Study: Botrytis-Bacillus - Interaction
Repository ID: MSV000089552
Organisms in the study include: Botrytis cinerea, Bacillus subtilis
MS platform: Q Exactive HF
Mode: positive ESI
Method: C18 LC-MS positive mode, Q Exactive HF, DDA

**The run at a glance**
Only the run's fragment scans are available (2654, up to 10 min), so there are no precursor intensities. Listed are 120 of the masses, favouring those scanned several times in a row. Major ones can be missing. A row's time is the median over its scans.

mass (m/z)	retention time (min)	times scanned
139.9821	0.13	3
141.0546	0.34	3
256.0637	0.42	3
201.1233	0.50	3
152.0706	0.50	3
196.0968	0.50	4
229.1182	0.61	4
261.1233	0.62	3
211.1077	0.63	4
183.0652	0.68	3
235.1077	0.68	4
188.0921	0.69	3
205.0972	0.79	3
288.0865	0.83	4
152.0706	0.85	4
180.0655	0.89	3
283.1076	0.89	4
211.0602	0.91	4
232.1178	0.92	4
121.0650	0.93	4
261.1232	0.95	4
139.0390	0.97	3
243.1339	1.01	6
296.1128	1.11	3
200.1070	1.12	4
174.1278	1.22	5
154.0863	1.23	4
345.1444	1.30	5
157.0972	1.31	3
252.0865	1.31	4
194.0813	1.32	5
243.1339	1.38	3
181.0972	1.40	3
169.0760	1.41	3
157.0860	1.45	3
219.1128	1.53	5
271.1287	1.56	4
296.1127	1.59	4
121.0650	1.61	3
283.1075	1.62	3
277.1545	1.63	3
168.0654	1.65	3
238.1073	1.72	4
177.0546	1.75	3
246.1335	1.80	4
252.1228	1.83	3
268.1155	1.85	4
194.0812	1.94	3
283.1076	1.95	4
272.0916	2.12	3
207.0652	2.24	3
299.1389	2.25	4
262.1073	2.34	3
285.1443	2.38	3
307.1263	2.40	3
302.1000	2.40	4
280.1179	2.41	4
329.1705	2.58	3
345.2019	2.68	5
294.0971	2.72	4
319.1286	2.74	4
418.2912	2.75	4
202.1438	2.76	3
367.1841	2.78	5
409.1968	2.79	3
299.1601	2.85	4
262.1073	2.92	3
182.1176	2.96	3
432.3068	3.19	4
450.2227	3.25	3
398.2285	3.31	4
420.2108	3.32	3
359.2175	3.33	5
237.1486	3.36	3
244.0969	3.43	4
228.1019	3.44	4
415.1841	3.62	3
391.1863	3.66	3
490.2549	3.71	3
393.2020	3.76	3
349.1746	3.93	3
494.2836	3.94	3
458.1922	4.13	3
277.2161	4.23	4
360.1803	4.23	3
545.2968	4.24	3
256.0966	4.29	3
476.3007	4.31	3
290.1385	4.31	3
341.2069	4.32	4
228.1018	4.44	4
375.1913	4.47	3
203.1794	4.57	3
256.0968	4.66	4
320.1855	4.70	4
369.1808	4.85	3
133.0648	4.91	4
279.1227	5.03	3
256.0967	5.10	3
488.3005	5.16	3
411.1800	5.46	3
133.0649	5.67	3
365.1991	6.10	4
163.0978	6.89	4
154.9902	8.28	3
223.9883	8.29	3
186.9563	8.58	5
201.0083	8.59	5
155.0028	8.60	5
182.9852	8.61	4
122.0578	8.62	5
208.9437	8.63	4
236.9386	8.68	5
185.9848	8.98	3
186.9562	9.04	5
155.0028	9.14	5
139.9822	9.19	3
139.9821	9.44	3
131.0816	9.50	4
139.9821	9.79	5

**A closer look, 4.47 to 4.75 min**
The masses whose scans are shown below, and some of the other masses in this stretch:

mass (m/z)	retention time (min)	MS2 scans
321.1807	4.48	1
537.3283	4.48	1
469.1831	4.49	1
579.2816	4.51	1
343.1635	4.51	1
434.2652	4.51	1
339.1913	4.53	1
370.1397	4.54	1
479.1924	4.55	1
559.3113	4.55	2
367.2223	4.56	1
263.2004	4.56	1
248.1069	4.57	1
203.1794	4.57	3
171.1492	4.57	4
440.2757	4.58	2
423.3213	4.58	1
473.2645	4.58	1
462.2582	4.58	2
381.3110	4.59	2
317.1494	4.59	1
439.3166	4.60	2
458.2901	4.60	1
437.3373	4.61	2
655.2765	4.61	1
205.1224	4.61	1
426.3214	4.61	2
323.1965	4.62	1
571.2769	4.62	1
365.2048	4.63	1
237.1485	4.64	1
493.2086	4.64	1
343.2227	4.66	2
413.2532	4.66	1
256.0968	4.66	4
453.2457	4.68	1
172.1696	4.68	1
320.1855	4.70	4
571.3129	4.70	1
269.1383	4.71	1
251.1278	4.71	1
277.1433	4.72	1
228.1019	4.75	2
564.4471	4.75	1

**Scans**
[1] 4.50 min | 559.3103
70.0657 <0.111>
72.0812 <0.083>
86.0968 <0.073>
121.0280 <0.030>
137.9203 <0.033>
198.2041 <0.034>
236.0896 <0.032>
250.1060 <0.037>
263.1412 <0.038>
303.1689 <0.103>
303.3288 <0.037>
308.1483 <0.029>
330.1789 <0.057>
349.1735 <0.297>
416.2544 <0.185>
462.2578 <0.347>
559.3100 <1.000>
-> C27H44N4NaO7+; most likely C27H44N4O7 as [M+Na]+. No structure assigned. Likely class: Carboxylic acids and derivatives. Another ion of the same compound would help confirm this.
Fragment ions: 559.3100 C27H44N4NaO7+ (precursor); 462.2578 C22H37N3NaO6+ (C5H7NO lost); 416.2544 C23H34N3O4+; 330.1789 C16H25N3NaO3+; 303.1689 C15H24N2NaO3+; 263.1412 C17H20NaO+; 250.1060 C11H17NNaO4+; 236.0896 C10H15NNaO4+; 121.0280 C7H5O2+; 86.0968 C5H12N+; 72.0812 C4H10N+; 70.0657 C4H8N+

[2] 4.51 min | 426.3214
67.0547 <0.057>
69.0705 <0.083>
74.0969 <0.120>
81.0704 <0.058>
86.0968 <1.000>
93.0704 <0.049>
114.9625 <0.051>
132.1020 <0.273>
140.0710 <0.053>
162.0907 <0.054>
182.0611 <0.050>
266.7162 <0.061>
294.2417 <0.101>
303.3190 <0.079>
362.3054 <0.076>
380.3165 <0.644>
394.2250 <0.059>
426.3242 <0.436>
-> C24H44NO5+; most likely C24H43NO5 as [M+H]+. No structure assigned. Likely class: Carboxylic acids and derivatives.
Fragment ions: 426.3242 C24H44NO5+ (precursor); 380.3165 C23H42NO3+ (CH2O2 lost); 362.3054 C23H40NO2+ (CH2O2 + H2O lost); 162.0907 C10H12NO+; 140.0710 C7H10NO2+; 132.1020 C6H14NO2+; 93.0704 C7H9+; 86.0968 C5H12N+; 81.0704 C6H9+; 74.0969 C4H12N+; 69.0705 C5H9+; 67.0547 C5H7+

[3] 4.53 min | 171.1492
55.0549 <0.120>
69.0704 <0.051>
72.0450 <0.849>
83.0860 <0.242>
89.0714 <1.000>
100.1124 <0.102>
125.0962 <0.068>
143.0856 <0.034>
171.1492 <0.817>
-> C9H19N2O+; most likely C9H18N2O as [M+H]+. No structure assigned.
Fragment ions: 171.1492 C9H19N2O+ (precursor); 125.0962 C8H13O+ (CH6N2 lost); 100.1124 C6H14N+ (C3H5NO lost); 89.0714 C3H9N2O+ (C6H10 lost); 83.0860 C6H11+ (C3H8N2O lost); 72.0450 C3H6NO+ (C6H13N lost); 69.0704 C5H9+; 55.0549 C4H7+
Structure candidates for C9H18N2O [M+H]+, most likely first: 3-Cyclohexyl-1,1-dimethylurea, CN(C)C(=O)NC1CCCCC1 28%; not listed 72%

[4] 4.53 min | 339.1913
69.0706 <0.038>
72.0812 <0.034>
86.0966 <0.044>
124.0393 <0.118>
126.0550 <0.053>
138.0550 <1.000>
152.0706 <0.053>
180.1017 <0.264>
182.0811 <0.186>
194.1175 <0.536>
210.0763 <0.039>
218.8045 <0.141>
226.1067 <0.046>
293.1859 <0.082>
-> C17H27N2O5+; most likely C17H26N2O5 as [M+H]+. No structure assigned. Likely class: Carboxylic acids and derivatives.
Fragment ions: 293.1859 C16H25N2O3+ (CH2O2 lost); 194.1175 C11H16NO2+; 182.0811 C9H12NO3+; 180.1017 C10H14NO2+; 152.0706 C8H10NO2+; 138.0550 C7H8NO2+; 126.0550 C6H8NO2+; 124.0393 C6H6NO2+; 86.0966 C5H12N+

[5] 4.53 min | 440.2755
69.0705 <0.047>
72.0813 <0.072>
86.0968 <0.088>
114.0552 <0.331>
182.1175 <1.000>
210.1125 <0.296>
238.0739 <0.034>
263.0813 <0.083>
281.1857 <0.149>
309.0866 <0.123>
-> Formula candidates: C22H38N3O6+, score 0.56. Top candidate: [M+H]+ of C22H37N3O6. If C22H38N3O6+: peaks explained: 281.1857 C15H25N2O3+, 210.1125 C11H16NO3+, 182.1175 C10H16NO2+, 114.0552 C5H8NO2+, 86.0968 C5H12N+, 72.0813 C4H10N+, 69.0705 C5H9+.

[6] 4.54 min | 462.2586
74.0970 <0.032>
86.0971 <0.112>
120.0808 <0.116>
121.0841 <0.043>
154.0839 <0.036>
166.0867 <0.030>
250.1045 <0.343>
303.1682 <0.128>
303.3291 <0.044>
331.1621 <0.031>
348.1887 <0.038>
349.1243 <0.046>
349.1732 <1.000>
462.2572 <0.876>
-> C22H37N3NaO6+; most likely C22H37N3O6 as [M+Na]+. No structure assigned. A better scan would help confirm this.
Fragment ions: 462.2572 C22H37N3NaO6+ (precursor); 349.1732 C16H26N2NaO5+; 303.1682 C15H24N2NaO3+; 120.0808 C8H10N+; 86.0971 C5H12N+

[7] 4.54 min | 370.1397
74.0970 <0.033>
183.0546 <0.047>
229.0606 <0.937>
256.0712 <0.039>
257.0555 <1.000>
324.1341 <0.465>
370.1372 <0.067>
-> C19H20N3O5+; most likely C19H19N3O5 as [M+H]+. No structure assigned. Likely class: Carboxylic acids and derivatives.
Fragment ions: 370.1372 C19H20N3O5+ (precursor); 324.1341 C18H18N3O3+ (CH2O2 lost); 257.0555 C13H9N2O4+; 229.0606 C12H9N2O3+

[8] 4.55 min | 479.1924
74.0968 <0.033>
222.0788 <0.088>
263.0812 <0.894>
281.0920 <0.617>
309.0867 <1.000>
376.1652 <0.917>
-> Formula candidates: C25H27N4O6+, score 0.48.

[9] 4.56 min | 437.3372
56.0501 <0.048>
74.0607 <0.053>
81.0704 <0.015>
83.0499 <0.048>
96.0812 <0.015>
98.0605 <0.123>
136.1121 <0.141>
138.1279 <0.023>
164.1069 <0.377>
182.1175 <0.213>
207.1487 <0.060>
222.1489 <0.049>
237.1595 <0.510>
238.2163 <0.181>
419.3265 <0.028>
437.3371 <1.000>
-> C25H45N2O4+; most likely C25H44N2O4 as [M+H]+. No structure assigned.
Fragment ions: 437.3371 C25H45N2O4+ (precursor); 419.3265 C25H43N2O3+ (H2O lost); 238.2163 C15H28NO+; 237.1595 C13H21N2O2+; 222.1489 C13H20NO2+; 207.1487 C12H19N2O+; 182.1175 C10H16NO2+; 164.1069 C10H14NO+; 138.1279 C9H16N+; 136.1121 C9H14N+; 98.0605 C5H8NO+; 83.0499 C5H7O+; 74.0607 C3H8NO+; 56.0501 C3H6N+

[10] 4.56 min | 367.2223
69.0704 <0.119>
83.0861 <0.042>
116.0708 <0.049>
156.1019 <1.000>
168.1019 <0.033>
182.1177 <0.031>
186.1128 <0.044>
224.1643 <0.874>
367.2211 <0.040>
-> C19H31N2O5+; most likely C19H30N2O5 as [M+H]+. No structure assigned. Likely class: Carboxylic acids and derivatives.
Fragment ions: 367.2211 C19H31N2O5+ (precursor); 224.1643 C13H22NO2+; 186.1128 C9H16NO3+; 156.1019 C8H14NO2+; 116.0708 C5H10NO2+; 83.0861 C6H11+; 69.0704 C5H9+

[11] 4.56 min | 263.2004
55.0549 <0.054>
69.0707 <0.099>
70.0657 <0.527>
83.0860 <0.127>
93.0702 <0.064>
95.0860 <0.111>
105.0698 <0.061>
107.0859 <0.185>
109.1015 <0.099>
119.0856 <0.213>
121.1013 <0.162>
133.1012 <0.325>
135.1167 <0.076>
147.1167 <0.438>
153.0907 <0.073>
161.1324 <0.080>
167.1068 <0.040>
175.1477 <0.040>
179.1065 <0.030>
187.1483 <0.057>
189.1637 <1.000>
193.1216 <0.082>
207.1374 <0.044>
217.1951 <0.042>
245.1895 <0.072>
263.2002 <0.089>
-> Fragments with one fitting formula: 161.1324 C12H17+, 147.1167 C11H15+, 135.1167 C10H15+, 133.1012 C10H13+, 121.1013 C9H13+, 119.0856 C9H11+, 109.1015 C8H13+, 107.0859 C8H11+, 105.0698 C8H9+, 95.0860 C7H11+, 93.0702 C7H9+, 83.0860 C6H11+, 70.0657 C4H8N+. Commonly read as 70.0657 (proline immonium), though other structures fit.

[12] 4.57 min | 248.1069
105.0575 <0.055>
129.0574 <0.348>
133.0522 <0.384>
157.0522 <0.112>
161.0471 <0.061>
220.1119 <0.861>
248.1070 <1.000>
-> Tentatively 2-phenyl-1-quinolin-4-ylethanone, O=C(Cc1ccccc1)c1ccnc2ccccc12 (C17H13NO, [M+H]+).
Fragment ions: 248.1070 C17H14NO+ (precursor); 220.1119 C16H14N+ (CO lost); 157.0522 C10H7NO+•; 133.0522 C8H7NO+•; 129.0574 C9H7N+•
Structure candidates for C17H13NO [M+H]+, most likely first: 2-phenyl-1-quinolin-4-ylethanone, O=C(Cc1ccccc1)c1ccnc2ccccc12 57%; not listed 43%

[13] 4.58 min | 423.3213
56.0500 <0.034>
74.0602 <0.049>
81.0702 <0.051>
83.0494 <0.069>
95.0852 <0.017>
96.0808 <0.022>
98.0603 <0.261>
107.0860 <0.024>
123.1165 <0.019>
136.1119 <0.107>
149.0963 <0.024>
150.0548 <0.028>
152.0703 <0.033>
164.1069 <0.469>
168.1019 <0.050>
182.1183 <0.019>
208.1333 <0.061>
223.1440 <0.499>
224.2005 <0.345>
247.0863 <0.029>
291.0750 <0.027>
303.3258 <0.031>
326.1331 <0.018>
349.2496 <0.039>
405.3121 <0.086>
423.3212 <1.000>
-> Ion formula C24H43N2O4+; adduct and structure open.
Fragment ions: 423.3212 C24H43N2O4+ (precursor); 405.3121 C24H41N2O3+ (H2O lost); 349.2496 C20H33N2O3+ (C4H10O lost); 224.2005 C14H26NO+; 223.1440 C12H19N2O2+; 208.1333 C12H18NO2+; 168.1019 C9H14NO2+; 164.1069 C10H14NO+; 152.0703 C8H10NO2+; 150.0548 C8H8NO2+; 149.0963 C10H13O+; 136.1119 C9H14N+; 107.0860 C8H11+; 98.0603 C5H8NO+; 96.0808 C6H10N+; 83.0494 C5H7O+; 81.0702 C6H9+; 74.0602 C3H8NO+; 56.0500 C3H6N+

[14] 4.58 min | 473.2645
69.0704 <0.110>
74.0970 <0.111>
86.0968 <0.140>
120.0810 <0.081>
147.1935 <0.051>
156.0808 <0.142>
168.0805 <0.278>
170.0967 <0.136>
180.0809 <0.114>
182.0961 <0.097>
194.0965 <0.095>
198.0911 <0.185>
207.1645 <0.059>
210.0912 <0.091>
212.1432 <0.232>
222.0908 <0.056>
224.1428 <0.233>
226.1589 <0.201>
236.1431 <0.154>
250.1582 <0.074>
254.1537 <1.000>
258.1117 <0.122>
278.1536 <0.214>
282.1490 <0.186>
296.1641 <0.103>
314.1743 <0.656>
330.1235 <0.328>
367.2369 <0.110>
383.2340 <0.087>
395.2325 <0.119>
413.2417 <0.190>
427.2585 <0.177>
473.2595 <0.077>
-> C26H37N2O6+; most likely C26H36N2O6 as [M+H]+. No structure assigned. Likely class: Carboxylic acids and derivatives.
Fragment ions: 395.2325 C24H31N2O3+ (C2H6O3 lost); 383.2340 C23H31N2O3+ (C3H6O3 lost); 367.2369 C20H33NO5+•; 296.1641 C19H22NO2+; 282.1490 C18H20NO2+; 278.1536 C19H20NO+; 254.1537 C17H20NO+; 236.1431 C17H18N+; 226.1589 C16H20N+; 224.1428 C16H18N+; 222.0908 C15H12NO+; 212.1432 C15H18N+; 210.0912 C14H12NO+; 198.0911 C13H12NO+; 194.0965 C14H12N+; 182.0961 C13H12N+; 180.0809 C13H10N+; 170.0967 C12H12N+; 168.0805 C12H10N+; 156.0808 C11H10N+; 120.0810 C8H10N+; 86.0968 C5H12N+; 74.0970 C4H12N+; 69.0704 C5H9+

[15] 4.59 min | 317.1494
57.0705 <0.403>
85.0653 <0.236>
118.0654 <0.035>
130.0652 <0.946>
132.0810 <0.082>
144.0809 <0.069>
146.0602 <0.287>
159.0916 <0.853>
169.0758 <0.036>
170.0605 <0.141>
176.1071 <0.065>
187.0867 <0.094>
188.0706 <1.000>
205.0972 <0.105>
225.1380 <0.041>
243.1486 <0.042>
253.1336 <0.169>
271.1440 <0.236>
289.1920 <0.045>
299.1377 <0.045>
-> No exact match. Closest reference: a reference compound, CCC(=O)NC(Cc1c[nH]c2ccccc12)C(=O)O ([M+H]+ 261.1234), shifted by +56.0262 (+C3H4O). That gives C17H20N2O4 ([M+H]+). Treat the relationship as a lead only.
Fragment ions: 271.1440 C16H19N2O2+ (CH2O2 lost); 253.1336 C16H17N2O+ (CH2O2 + H2O lost); 205.0972 C11H13N2O2+; 188.0706 C11H10NO2+; 187.0867 C11H11N2O+; 170.0605 C11H8NO+; 169.0758 C11H9N2+; 159.0916 C10H11N2+; 146.0602 C9H8NO+; 144.0809 C10H10N+; 132.0810 C9H10N+; 130.0652 C9H8N+; 118.0654 C8H8N+

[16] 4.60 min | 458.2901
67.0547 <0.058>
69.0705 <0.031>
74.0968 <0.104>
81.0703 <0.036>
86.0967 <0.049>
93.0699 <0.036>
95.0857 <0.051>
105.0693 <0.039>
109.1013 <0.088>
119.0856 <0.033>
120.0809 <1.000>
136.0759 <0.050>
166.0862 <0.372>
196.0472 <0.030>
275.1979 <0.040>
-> Ion formula C27H40NO5+; adduct and structure open. Likely class: Carboxylic acids and derivatives.
Fragment ions: 166.0862 C9H12NO2+; 136.0759 C8H10NO+; 120.0809 C8H10N+; 109.1013 C8H13+; 95.0857 C7H11+; 86.0967 C5H12N+; 74.0968 C4H12N+; 67.0547 C5H7+

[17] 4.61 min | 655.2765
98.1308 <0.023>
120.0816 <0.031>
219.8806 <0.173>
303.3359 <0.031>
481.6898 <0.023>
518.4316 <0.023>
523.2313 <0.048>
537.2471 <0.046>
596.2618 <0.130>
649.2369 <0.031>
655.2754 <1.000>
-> Best ion formula, uncertain: C34H40N4NaO8+. Another ion of the same compound would help confirm this.

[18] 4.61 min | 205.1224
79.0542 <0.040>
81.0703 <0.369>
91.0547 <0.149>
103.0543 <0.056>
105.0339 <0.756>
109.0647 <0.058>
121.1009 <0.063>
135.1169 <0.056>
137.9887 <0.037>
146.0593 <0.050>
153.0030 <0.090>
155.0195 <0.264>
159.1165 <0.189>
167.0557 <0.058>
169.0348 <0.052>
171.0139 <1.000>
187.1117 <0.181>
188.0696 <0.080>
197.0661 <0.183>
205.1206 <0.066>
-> C13H17O2+; most likely C13H16O2 as [M+H]+. No structure assigned.
Fragment ions: 205.1206 C13H17O2+ (precursor); 187.1117 C13H15O+ (H2O lost); 159.1165 C12H15+ (CH2O2 lost); 135.1169 C10H15+ (C3H2O2 lost); 121.1009 C9H13+ (C4H4O2 lost); 109.0647 C7H9O+ (C6H8O lost); 105.0339 C7H5O+; 103.0543 C8H7+; 91.0547 C7H7+; 81.0703 C6H9+; 79.0542 C6H7+
Structure candidates for C13H16O2 [M+H]+, most likely first: (1-hydroxycyclohexyl)-phenylmethanone, O=C(c1ccccc1)C1(O)CCCCC1 41%; 1-phenylcyclohexane-1-carboxylic acid, O=C(O)C1(c2ccccc2)CCCCC1 5%; 4-phenylcyclohexane-1-carboxylic acid, O=C(O)C1CCC(c2ccccc2)CC1 4%; not listed 50%

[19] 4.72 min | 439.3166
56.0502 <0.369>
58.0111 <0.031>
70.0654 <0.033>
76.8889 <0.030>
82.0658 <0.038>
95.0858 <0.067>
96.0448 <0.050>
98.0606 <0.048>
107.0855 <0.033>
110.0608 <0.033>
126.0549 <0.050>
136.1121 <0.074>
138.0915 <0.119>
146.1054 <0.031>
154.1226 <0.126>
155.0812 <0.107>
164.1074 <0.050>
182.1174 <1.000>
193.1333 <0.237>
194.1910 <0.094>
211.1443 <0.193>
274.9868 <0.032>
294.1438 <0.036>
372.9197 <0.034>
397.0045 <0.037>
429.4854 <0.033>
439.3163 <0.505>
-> Ion formula C24H43N2O5+; adduct and structure open.
Fragment ions: 439.3163 C24H43N2O5+ (precursor); 211.1443 C11H19N2O2+; 194.1910 C13H24N+; 193.1333 C11H17N2O+; 182.1174 C10H16NO2+; 164.1074 C10H14NO+; 155.0812 C7H11N2O2+; 154.1226 C9H16NO+; 138.0915 C8H12NO+; 136.1121 C9H14N+; 126.0549 C6H8NO2+; 98.0606 C5H8NO+; 96.0448 C5H6NO+; 95.0858 C7H11+; 56.0502 C3H6N+

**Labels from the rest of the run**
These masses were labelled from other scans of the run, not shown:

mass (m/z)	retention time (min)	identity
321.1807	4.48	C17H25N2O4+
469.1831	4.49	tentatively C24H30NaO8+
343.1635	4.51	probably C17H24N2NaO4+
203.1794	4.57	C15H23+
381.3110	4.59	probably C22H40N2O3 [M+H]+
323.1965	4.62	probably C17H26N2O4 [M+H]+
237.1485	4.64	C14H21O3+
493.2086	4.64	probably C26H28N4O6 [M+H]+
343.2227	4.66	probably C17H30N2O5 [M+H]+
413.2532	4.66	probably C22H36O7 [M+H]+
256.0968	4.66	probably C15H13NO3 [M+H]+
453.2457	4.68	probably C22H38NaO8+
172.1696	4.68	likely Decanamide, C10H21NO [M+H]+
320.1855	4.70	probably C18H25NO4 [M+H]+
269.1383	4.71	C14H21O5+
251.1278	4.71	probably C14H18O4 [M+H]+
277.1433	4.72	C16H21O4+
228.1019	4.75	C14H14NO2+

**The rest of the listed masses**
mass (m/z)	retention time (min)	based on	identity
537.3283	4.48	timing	probably [M+H]+ of the molecule that gives 559.3113 (C27H44N4O7)
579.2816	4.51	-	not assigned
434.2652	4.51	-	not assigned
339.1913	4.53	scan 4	probably C17H26N2O5 [M+H]+
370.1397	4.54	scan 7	probably C19H19N3O5 [M+H]+
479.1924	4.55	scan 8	not assigned
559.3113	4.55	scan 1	probably C27H44N4O7 [M+Na]+
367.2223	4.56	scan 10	probably C19H30N2O5 [M+H]+
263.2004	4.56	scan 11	not assigned
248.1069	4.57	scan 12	tentatively 2-phenyl-1-quinolin-4-ylethanone, C17H13NO [M+H]+
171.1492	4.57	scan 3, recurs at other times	probably C9H18N2O [M+H]+ (perhaps background, or a peak's tail)
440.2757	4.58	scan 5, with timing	probably [M+H]+ of the molecule that gives 462.2582 (C22H37N3O6)
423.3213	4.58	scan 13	C24H43N2O4+
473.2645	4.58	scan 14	probably C26H36N2O6 [M+H]+
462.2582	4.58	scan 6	probably C22H37N3O6 [M+Na]+
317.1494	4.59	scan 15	probably C17H20N2O4 [M+H]+
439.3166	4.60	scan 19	C24H43N2O5+
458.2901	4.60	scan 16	C27H40NO5+
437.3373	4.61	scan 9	probably C25H44N2O4 [M+H]+
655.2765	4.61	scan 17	tentatively C34H40N4NaO8+
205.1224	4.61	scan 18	probably C13H16O2 [M+H]+
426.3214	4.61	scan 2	probably C24H43NO5 [M+H]+
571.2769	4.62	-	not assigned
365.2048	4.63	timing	probably [M+Na]+ of the molecule that gives 343.2227 (C17H30N2O5)
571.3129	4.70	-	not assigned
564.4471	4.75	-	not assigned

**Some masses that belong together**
- At 4.55 min, 2 masses probably come from one molecule, C27H44N4O7: 559.3113 [M+Na]+ and 537.3283 [M+H]+.
- At 4.58 min, 2 masses probably come from one molecule, C22H37N3O6: 462.2582 [M+Na]+ and 440.2757 [M+H]+.
- At 4.66 min, 2 masses probably come from one molecule, C17H30N2O5: 343.2227 [M+H]+ and 365.2048 [M+Na]+.